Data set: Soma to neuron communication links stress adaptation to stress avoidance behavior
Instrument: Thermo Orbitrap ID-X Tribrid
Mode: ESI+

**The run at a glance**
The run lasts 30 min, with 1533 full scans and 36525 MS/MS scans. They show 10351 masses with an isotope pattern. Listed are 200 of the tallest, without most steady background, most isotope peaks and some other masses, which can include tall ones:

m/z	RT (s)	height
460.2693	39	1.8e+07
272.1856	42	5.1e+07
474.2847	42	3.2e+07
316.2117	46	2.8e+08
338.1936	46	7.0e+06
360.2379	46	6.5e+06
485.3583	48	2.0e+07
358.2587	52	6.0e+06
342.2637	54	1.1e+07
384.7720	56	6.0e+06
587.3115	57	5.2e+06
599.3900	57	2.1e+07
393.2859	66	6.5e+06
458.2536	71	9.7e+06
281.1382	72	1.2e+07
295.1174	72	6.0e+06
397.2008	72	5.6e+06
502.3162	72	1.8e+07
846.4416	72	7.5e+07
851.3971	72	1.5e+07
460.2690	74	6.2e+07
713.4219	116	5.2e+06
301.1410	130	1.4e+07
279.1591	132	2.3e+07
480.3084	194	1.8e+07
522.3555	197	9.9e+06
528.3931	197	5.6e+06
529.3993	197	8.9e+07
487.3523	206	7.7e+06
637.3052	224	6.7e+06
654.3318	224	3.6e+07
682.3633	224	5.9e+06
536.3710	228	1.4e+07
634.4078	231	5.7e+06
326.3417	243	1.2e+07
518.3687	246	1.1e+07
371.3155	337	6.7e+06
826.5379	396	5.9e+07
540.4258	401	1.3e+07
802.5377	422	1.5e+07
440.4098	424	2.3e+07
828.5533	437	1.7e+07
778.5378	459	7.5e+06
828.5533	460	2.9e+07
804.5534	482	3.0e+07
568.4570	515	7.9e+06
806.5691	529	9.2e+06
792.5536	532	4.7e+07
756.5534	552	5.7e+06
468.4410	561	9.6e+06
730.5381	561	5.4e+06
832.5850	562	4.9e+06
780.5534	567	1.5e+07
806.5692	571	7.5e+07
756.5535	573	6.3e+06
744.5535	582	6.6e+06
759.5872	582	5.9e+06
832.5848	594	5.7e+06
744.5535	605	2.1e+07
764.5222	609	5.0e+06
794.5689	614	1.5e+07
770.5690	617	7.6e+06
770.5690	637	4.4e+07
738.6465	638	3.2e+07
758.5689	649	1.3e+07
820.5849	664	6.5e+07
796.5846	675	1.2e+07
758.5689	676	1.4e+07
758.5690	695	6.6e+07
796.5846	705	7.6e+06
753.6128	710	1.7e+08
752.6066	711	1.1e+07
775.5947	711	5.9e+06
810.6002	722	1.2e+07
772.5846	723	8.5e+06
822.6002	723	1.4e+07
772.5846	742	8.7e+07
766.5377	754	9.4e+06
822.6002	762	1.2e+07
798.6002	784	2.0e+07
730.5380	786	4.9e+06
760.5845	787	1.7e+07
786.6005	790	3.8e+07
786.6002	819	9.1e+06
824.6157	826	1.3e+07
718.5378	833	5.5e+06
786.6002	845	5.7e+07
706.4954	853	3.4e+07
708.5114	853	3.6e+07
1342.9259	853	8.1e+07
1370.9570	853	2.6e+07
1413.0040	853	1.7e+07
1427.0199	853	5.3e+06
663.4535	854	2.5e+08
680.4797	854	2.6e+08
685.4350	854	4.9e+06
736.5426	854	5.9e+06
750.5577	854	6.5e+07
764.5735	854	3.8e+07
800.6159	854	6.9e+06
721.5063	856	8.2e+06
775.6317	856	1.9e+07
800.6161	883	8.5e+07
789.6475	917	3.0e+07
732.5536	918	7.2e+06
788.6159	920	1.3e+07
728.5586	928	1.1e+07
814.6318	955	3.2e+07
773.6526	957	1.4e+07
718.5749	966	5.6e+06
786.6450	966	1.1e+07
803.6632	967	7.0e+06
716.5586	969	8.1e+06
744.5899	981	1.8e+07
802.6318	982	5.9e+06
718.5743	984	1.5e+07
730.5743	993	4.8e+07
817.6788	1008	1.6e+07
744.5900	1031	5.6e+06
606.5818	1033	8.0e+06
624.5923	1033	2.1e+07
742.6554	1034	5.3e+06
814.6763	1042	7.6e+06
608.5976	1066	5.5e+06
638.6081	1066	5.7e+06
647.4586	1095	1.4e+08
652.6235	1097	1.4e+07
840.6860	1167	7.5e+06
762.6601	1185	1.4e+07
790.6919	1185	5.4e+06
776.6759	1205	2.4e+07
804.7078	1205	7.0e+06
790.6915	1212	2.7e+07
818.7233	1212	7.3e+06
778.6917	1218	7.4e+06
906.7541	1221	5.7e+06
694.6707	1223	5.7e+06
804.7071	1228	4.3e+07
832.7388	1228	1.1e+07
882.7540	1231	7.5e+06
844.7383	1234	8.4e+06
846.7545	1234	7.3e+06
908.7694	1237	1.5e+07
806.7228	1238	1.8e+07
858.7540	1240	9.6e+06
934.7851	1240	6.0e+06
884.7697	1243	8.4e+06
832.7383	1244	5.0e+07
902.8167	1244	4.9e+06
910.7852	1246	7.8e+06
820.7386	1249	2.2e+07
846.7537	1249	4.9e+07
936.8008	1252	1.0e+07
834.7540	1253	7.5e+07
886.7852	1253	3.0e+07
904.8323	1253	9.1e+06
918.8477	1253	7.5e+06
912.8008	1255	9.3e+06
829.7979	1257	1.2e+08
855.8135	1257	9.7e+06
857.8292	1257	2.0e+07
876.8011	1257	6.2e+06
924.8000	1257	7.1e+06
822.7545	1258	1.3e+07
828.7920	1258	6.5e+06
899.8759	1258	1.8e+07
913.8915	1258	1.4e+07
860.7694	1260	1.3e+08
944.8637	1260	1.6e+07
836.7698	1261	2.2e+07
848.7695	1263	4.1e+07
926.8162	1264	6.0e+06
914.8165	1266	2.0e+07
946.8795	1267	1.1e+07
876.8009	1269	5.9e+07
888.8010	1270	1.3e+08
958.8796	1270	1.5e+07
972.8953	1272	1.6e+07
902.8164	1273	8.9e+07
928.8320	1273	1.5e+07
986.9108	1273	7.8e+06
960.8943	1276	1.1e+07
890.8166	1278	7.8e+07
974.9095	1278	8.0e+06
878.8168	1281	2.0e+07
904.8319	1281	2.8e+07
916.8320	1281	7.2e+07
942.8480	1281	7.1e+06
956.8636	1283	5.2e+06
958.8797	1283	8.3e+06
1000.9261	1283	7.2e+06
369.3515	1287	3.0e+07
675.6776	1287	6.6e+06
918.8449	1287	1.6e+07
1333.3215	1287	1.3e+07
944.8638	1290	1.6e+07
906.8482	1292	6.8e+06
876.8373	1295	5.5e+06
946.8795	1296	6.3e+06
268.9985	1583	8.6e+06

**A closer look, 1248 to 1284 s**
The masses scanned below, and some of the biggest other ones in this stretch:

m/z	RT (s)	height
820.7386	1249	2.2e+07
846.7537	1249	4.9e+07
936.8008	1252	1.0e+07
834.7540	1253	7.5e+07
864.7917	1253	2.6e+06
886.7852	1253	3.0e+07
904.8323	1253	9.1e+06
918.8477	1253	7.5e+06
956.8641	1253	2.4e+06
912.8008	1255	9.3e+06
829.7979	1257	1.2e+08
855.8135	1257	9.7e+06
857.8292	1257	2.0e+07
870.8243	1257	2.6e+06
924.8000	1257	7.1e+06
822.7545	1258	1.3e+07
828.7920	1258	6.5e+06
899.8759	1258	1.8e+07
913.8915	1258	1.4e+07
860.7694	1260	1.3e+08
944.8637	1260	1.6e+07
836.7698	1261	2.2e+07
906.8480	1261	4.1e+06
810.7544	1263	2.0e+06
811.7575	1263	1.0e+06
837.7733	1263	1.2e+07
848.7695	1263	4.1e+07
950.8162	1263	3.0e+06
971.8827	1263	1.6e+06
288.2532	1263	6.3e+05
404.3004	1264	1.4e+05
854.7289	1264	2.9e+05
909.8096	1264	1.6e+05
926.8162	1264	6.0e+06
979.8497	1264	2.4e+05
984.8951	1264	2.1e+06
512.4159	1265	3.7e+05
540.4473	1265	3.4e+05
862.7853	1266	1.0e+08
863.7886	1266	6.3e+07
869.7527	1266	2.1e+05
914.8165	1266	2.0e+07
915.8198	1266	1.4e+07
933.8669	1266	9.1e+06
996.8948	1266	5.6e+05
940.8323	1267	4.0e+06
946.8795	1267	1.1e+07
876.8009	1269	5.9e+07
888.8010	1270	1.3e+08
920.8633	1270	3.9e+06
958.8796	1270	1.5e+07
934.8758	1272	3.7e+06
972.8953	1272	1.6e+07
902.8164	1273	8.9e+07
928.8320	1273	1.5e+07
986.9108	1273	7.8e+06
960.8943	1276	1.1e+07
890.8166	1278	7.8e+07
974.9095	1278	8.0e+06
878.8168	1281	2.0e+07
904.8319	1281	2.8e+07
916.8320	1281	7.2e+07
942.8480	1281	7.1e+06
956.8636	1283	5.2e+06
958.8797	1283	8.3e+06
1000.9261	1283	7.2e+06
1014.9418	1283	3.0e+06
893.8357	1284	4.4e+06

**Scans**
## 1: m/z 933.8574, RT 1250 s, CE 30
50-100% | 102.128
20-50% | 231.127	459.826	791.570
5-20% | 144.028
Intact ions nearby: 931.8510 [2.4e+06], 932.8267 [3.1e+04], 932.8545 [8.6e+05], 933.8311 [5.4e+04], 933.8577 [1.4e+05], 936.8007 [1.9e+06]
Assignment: The ion is C58H113N2O6+. This ion alone may not settle the call. (p = 0.92).
Fragment ions: 102.128 = C6H16N+

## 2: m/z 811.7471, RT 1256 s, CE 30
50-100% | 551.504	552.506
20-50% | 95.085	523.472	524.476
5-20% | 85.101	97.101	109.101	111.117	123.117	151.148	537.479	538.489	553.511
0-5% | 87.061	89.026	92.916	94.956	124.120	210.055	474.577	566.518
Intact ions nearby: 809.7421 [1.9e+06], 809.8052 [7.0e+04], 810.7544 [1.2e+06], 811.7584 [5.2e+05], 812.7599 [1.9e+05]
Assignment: Low-mass fragments fit 151.148 C11H19+, 111.117 C8H15+, 109.101 C8H13+, 97.101 C7H13+, 95.085 C7H11+, 85.101 C6H13+. No formula scored well. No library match.

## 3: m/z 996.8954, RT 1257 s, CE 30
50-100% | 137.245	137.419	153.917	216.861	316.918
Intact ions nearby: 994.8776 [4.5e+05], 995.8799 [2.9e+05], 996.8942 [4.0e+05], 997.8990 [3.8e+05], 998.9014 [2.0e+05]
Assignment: Ion formula probably C64H118NO6+. Some main peaks are unassigned, so the spectrum may be mixed.

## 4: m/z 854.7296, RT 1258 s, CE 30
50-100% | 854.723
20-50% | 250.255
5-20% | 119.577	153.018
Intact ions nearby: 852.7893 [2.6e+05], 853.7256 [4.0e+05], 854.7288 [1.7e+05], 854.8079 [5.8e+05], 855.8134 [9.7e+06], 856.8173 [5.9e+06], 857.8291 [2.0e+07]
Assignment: Ion formula probably C53H98NaO6+. The selected precursor is its M+1 isotope peak. The spectrum may be mixed.

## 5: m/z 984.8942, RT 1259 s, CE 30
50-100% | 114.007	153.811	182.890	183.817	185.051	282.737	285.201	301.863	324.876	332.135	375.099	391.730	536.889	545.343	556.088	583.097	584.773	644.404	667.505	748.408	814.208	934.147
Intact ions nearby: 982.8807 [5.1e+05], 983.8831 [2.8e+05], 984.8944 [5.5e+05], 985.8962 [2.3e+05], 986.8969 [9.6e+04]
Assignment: Ion formula probably C63H118NO6+. This scan alone may not settle the call. Some main peaks are unassigned, so the spectrum may be mixed.

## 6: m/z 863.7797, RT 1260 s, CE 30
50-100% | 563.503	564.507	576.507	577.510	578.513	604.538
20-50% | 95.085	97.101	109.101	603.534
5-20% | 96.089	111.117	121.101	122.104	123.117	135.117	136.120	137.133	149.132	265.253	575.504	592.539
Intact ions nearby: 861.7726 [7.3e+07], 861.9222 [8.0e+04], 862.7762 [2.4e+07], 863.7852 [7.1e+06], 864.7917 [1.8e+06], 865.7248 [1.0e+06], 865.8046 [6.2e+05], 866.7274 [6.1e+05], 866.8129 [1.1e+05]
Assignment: The ion is C53H103N2O6+. This ion alone may not settle the call. (p = 0.96).
Fragment ions: 95.085 = C7H11+; 97.101 = C7H13+; 109.101 = C8H13+; 111.117 = C8H15+; 121.101 = C9H13+; 123.117 = C9H15+; 135.117 = C10H15+; 137.133 = C10H17+; 149.132 = C11H17+; 265.253 = C18H33O+; 563.503 = C36H67O4+; 575.504 = C37H67O4+; 578.513 = C36H68NO4+; 603.534 = C39H71O4+

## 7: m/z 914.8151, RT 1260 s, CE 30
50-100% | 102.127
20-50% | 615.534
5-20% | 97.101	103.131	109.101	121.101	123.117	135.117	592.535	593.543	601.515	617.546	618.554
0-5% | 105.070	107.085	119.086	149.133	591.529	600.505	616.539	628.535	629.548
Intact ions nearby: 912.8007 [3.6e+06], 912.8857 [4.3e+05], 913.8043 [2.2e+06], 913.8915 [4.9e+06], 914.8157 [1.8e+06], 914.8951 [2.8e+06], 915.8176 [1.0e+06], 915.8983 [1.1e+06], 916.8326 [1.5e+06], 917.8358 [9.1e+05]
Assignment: Ion formula probably C58H108NO6+. This scan alone may not settle the call. (p = 0.77) The spectrum may be mixed.
Fragment ions: 97.101 = C7H13+; 105.070 = C8H9+; 109.101 = C8H13+; 119.086 = C9H11+; 121.101 = C9H13+; 123.117 = C9H15+; 135.117 = C10H15+; 149.133 = C11H17+; 615.534 = C40H71O4+; 629.548 = C41H73O4+

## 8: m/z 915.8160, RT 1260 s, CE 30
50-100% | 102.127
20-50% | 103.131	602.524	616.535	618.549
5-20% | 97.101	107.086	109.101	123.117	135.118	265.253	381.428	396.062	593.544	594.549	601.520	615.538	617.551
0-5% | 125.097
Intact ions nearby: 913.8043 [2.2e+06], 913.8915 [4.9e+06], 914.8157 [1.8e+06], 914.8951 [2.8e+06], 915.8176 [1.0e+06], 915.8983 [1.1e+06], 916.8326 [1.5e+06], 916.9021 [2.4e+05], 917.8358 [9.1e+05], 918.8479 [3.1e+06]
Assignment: Low-mass fragments fit 123.117 C9H15+, 109.101 C8H13+, 107.086 C8H11+, 102.127 C6H16N+, 97.101 C7H13+. No formula scored well. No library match. The spectrum may be mixed.

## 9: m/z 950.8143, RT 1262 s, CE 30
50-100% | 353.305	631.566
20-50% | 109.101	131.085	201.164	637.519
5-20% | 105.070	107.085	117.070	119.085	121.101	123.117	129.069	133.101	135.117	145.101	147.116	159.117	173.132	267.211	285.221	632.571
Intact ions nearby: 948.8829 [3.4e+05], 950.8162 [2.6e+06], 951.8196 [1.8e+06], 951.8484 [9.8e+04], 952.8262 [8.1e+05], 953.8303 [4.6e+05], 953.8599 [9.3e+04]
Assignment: The ion is C59H109NNaO6+. This ion alone may not settle the call. (p = 0.97).
Fragment ions: 105.070 = C8H9+; 107.085 = C8H11+; 109.101 = C8H13+; 117.070 = C9H9+; 119.085 = C9H11+; 121.101 = C9H13+; 123.117 = C9H15+; 129.069 = C10H9+; 131.085 = C10H11+; 133.101 = C10H13+; 135.117 = C10H15+; 145.101 = C11H13+; 147.116 = C11H15+; 159.117 = C12H15+; 173.132 = C13H17+; 201.164 = C15H21+; 267.211 = C20H27+; 285.221 = C20H29O+; 353.305 = C22H41O3+; 631.566 = C41H75O4+

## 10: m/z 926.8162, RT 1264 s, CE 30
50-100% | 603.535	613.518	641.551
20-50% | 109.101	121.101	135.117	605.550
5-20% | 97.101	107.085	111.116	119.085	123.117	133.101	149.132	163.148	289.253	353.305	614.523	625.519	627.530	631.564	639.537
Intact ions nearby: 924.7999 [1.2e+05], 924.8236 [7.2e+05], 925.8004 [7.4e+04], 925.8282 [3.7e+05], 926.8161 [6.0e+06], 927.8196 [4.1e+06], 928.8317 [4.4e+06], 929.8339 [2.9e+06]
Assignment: Lipid: TG 56:5 (C59H104O6, [M+NH4]+).
Fragment ions: 97.101 = C7H13+; 107.085 = C8H11+; 109.101 = C8H13+; 111.116 = C8H15+; 119.085 = C9H11+; 121.101 = C9H13+; 123.117 = C9H15+; 133.101 = C10H13+; 135.117 = C10H15+; 149.132 = C11H17+; 163.148 = C12H19+; 289.253 = C20H33O+; 353.305 = C22H41O3+; 603.535 = C39H71O4+; 605.550 = C39H73O4+; 613.518 = C40H69O4+; 625.519 = C41H69O4+; 631.564 = C41H75O4+; 641.551 = C42H73O4+

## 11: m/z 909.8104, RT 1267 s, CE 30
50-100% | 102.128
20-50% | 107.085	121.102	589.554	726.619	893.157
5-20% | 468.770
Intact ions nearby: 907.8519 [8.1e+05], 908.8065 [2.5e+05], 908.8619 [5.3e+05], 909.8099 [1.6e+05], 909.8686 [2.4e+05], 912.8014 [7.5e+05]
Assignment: Low-mass fragments fit 107.085 C8H11+, 102.128 C6H16N+. No formula scored well. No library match. The spectrum may be mixed.

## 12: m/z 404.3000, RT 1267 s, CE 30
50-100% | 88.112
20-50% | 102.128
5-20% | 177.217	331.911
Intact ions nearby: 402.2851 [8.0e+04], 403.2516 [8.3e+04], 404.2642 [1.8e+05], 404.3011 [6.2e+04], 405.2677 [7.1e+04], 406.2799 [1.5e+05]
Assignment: Ion formula probably C21H42NO6+. This scan alone may not settle the call. (p = 0.77) The spectrum may be mixed.
Fragment ions: 88.112 = C5H14N+; 102.128 = C6H16N+

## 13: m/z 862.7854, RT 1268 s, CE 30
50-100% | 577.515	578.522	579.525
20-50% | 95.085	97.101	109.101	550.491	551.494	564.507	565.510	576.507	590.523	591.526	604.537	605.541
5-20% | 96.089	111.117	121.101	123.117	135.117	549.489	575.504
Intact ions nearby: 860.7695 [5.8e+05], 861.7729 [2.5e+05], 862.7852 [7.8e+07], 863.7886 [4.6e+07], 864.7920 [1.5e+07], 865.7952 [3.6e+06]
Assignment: Level 3: TG 51:2 | C54H100O6 | [M+NH4]+.
Fragment ions: 95.085 = C7H11+; 97.101 = C7H13+; 109.101 = C8H13+; 111.117 = C8H15+; 121.101 = C9H13+; 123.117 = C9H15+; 135.117 = C10H15+; 549.489 = C35H65O4+; 575.504 = C37H67O4+

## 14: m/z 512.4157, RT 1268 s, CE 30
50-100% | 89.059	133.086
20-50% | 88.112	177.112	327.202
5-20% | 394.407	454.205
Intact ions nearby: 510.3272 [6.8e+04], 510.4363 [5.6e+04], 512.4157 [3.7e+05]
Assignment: The ion is C26H58NO8+. (p = 0.99).
Fragment ions: 89.059 = C4H9O2+; 133.086 = C6H13O3+; 177.112 = C8H17O4+; 327.202 = C14H31O8+ loss of C12H27N

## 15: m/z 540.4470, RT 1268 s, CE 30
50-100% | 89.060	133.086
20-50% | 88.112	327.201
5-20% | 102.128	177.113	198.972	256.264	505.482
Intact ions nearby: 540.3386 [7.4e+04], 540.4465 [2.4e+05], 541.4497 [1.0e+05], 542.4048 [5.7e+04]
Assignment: The ion is C28H62NO8+. (p = 0.98). Likely class: Organooxygen compounds.
Fragment ions: 256.264 = C16H34NO+; 327.201 = C14H31O8+

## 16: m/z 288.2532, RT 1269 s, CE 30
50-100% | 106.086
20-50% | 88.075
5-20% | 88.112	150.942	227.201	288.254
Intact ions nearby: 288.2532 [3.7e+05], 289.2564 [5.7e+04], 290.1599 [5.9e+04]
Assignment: [M+H]+ of C16H33NO3: Lauryl diethanolamide, CCCCCCCCCCCC(=O)N(CCO)CCO, or an isomer much like it. (p = 0.99).
Fragment ions: 88.075 = C4H10NO+; 88.112 = C5H14N+; 106.086 = C4H12NO2+ loss of C12H22O; 227.201 = C14H27O2+ loss of C2H7NO; 288.254 = precursor
Structure candidates for C16H33NO3 [M+H]+, most likely first: Lauryl diethanolamide, CCCCCCCCCCCC(=O)N(CCO)CCO, p=0.16; not listed, p=0.84

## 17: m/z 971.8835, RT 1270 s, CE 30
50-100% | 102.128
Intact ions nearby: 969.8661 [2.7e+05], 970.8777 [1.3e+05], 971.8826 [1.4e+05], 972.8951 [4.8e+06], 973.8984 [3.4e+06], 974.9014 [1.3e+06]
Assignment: Ion formula probably C62H116NO6+. The selected precursor is its M+1 isotope peak. (p = 0.83)

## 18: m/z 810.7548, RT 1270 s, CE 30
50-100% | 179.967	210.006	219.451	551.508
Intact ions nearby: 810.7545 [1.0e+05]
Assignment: Ion formula probably C50H100NO6+. Some main peaks are unassigned, so the spectrum may be mixed.

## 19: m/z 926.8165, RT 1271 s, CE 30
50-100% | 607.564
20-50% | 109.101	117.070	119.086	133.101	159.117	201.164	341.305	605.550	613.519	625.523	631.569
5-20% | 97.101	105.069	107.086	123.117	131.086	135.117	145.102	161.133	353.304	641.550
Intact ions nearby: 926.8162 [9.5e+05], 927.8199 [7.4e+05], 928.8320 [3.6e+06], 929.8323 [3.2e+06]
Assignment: Likely formula C59H104O6 ([M+NH4]+, ion C59H108NO6+). (p = 0.95).
Fragment ions: 97.101 = C7H13+; 105.069 = C8H9+; 107.086 = C8H11+; 109.101 = C8H13+; 117.070 = C9H9+; 119.086 = C9H11+; 123.117 = C9H15+; 131.086 = C10H11+; 133.101 = C10H13+; 135.117 = C10H15+; 159.117 = C12H15+; 161.133 = C12H17+; 201.164 = C15H21+; 341.305 = C21H41O3+; 353.304 = C22H41O3+; 605.550 = C39H73O4+; 607.564 = C39H75O4+; 613.519 = C40H69O4+; 641.550 = C42H73O4+

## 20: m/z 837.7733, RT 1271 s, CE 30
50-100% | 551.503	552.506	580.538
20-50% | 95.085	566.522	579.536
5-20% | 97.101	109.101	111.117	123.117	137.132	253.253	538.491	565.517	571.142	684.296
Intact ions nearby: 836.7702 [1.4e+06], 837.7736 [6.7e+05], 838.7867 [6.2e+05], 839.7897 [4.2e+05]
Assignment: Ion formula probably C52H102NO6+. The selected precursor is its M+1 isotope peak.

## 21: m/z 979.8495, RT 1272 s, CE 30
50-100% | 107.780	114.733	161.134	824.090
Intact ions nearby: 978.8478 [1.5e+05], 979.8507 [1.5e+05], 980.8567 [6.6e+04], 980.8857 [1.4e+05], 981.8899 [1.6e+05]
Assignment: Ion formula probably C63H112NO6+. The selected precursor is its M+1 isotope peak.

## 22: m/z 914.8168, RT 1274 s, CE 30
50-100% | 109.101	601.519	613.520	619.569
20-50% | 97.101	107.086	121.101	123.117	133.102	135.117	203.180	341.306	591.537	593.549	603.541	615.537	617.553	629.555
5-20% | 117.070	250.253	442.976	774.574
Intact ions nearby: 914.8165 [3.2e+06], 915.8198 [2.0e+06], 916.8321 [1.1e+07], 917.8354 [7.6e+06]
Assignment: The ion is C58H108NO6+. (p = 0.98).
Fragment ions: 97.101 = C7H13+; 107.086 = C8H11+; 109.101 = C8H13+; 117.070 = C9H9+; 121.101 = C9H13+; 123.117 = C9H15+; 135.117 = C10H15+; 203.180 = C15H23+; 250.253 = C17H32N+; 341.306 = C24H39N+•; 593.549 = C38H73O4+; 601.519 = C39H69O4+

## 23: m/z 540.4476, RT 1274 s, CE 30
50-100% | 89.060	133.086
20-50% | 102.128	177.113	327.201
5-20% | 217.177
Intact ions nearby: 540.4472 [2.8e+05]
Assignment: The ion is C28H62NO8+. (p = 0.98).
Fragment ions: 327.201 = C14H31O8+

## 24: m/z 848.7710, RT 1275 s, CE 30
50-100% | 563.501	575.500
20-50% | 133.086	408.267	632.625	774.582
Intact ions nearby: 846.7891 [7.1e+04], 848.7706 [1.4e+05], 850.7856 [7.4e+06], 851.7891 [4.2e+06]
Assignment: Lipid: TG 50:2 (C53H98O6, [M+NH4]+).
Fragment ions: 563.501 = C36H67O4+

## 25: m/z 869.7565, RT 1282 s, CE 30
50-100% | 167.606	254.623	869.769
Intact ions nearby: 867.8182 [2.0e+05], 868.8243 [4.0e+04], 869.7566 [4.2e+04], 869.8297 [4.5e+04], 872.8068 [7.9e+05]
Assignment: The ion is C54H102NaO6+. This ion alone may not settle the call. Some main peaks are unassigned, so the spectrum may be mixed. The spectrum may be mixed.

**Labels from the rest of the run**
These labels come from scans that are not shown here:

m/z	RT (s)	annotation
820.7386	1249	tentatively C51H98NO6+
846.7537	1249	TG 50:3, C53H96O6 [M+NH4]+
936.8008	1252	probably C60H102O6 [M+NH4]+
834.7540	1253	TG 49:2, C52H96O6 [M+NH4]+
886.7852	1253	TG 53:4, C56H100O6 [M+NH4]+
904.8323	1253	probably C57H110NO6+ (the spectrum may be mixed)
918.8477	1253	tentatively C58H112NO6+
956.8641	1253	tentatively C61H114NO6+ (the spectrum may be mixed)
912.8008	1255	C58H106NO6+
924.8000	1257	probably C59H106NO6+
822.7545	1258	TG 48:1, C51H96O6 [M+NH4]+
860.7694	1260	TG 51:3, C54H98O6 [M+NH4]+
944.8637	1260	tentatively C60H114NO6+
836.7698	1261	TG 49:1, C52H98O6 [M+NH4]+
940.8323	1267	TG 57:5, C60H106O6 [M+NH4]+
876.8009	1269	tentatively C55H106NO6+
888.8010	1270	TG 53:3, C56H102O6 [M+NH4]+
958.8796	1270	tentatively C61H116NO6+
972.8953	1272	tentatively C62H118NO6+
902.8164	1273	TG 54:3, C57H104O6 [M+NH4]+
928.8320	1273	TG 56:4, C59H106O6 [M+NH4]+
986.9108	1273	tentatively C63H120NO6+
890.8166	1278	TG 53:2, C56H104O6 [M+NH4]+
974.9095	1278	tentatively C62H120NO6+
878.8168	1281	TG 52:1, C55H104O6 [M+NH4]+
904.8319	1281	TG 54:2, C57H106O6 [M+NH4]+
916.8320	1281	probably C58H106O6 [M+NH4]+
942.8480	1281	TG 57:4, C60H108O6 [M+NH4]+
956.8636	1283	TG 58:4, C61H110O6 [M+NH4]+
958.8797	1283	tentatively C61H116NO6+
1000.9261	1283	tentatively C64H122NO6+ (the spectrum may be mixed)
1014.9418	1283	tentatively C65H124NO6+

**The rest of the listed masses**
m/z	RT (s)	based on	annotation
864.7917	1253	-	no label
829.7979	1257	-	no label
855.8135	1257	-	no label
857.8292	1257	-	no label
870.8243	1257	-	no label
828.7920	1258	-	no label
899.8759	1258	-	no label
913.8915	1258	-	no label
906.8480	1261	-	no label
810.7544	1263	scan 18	tentatively C50H100NO6+ (the spectrum may be mixed)
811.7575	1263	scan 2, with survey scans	probably an isotope peak of 810.7544
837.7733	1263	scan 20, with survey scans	probably an isotope peak of 836.7698
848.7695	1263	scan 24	TG 50:2, C53H98O6 [M+NH4]+
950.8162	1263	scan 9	probably C59H109NNaO6+
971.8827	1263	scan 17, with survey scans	probably an isotope peak of 970.8793
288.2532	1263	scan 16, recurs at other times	Lauryl diethanolamide or an isomer, C16H33NO3 [M+H]+, usually a lab contaminant (perhaps background, or a peak's tail)
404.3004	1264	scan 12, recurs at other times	tentatively C21H42NO6+ (the spectrum may be mixed) (perhaps background, or a peak's tail)
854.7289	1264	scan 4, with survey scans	probably an isotope peak of 853.7250
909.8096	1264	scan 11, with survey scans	probably an isotope peak of 908.8057
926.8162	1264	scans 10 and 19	TG 56:5, C59H104O6 [M+NH4]+
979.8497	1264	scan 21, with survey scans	probably an isotope peak of 978.8477
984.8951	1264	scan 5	tentatively C63H118NO6+ (the spectrum may be mixed)
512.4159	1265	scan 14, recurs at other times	C26H58NO8+ (perhaps background, or a peak's tail)
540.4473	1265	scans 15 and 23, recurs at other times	C28H62NO8+ (perhaps background, or a peak's tail)
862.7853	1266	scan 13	TG 51:2, C54H100O6 [M+NH4]+
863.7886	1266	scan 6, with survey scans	probably an isotope peak of 862.7853, and not the ion that its scan alone suggests
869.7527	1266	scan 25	probably C54H102NaO6+ (the spectrum may be mixed)
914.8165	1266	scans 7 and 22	tentatively C58H108NO6+ (the spectrum may be mixed)
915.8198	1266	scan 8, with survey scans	probably an isotope peak of 914.8165
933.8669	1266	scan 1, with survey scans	probably an isotope peak of 932.8635, and not the ion that its scan alone suggests
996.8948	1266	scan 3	tentatively C64H118NO6+ (the spectrum may be mixed)
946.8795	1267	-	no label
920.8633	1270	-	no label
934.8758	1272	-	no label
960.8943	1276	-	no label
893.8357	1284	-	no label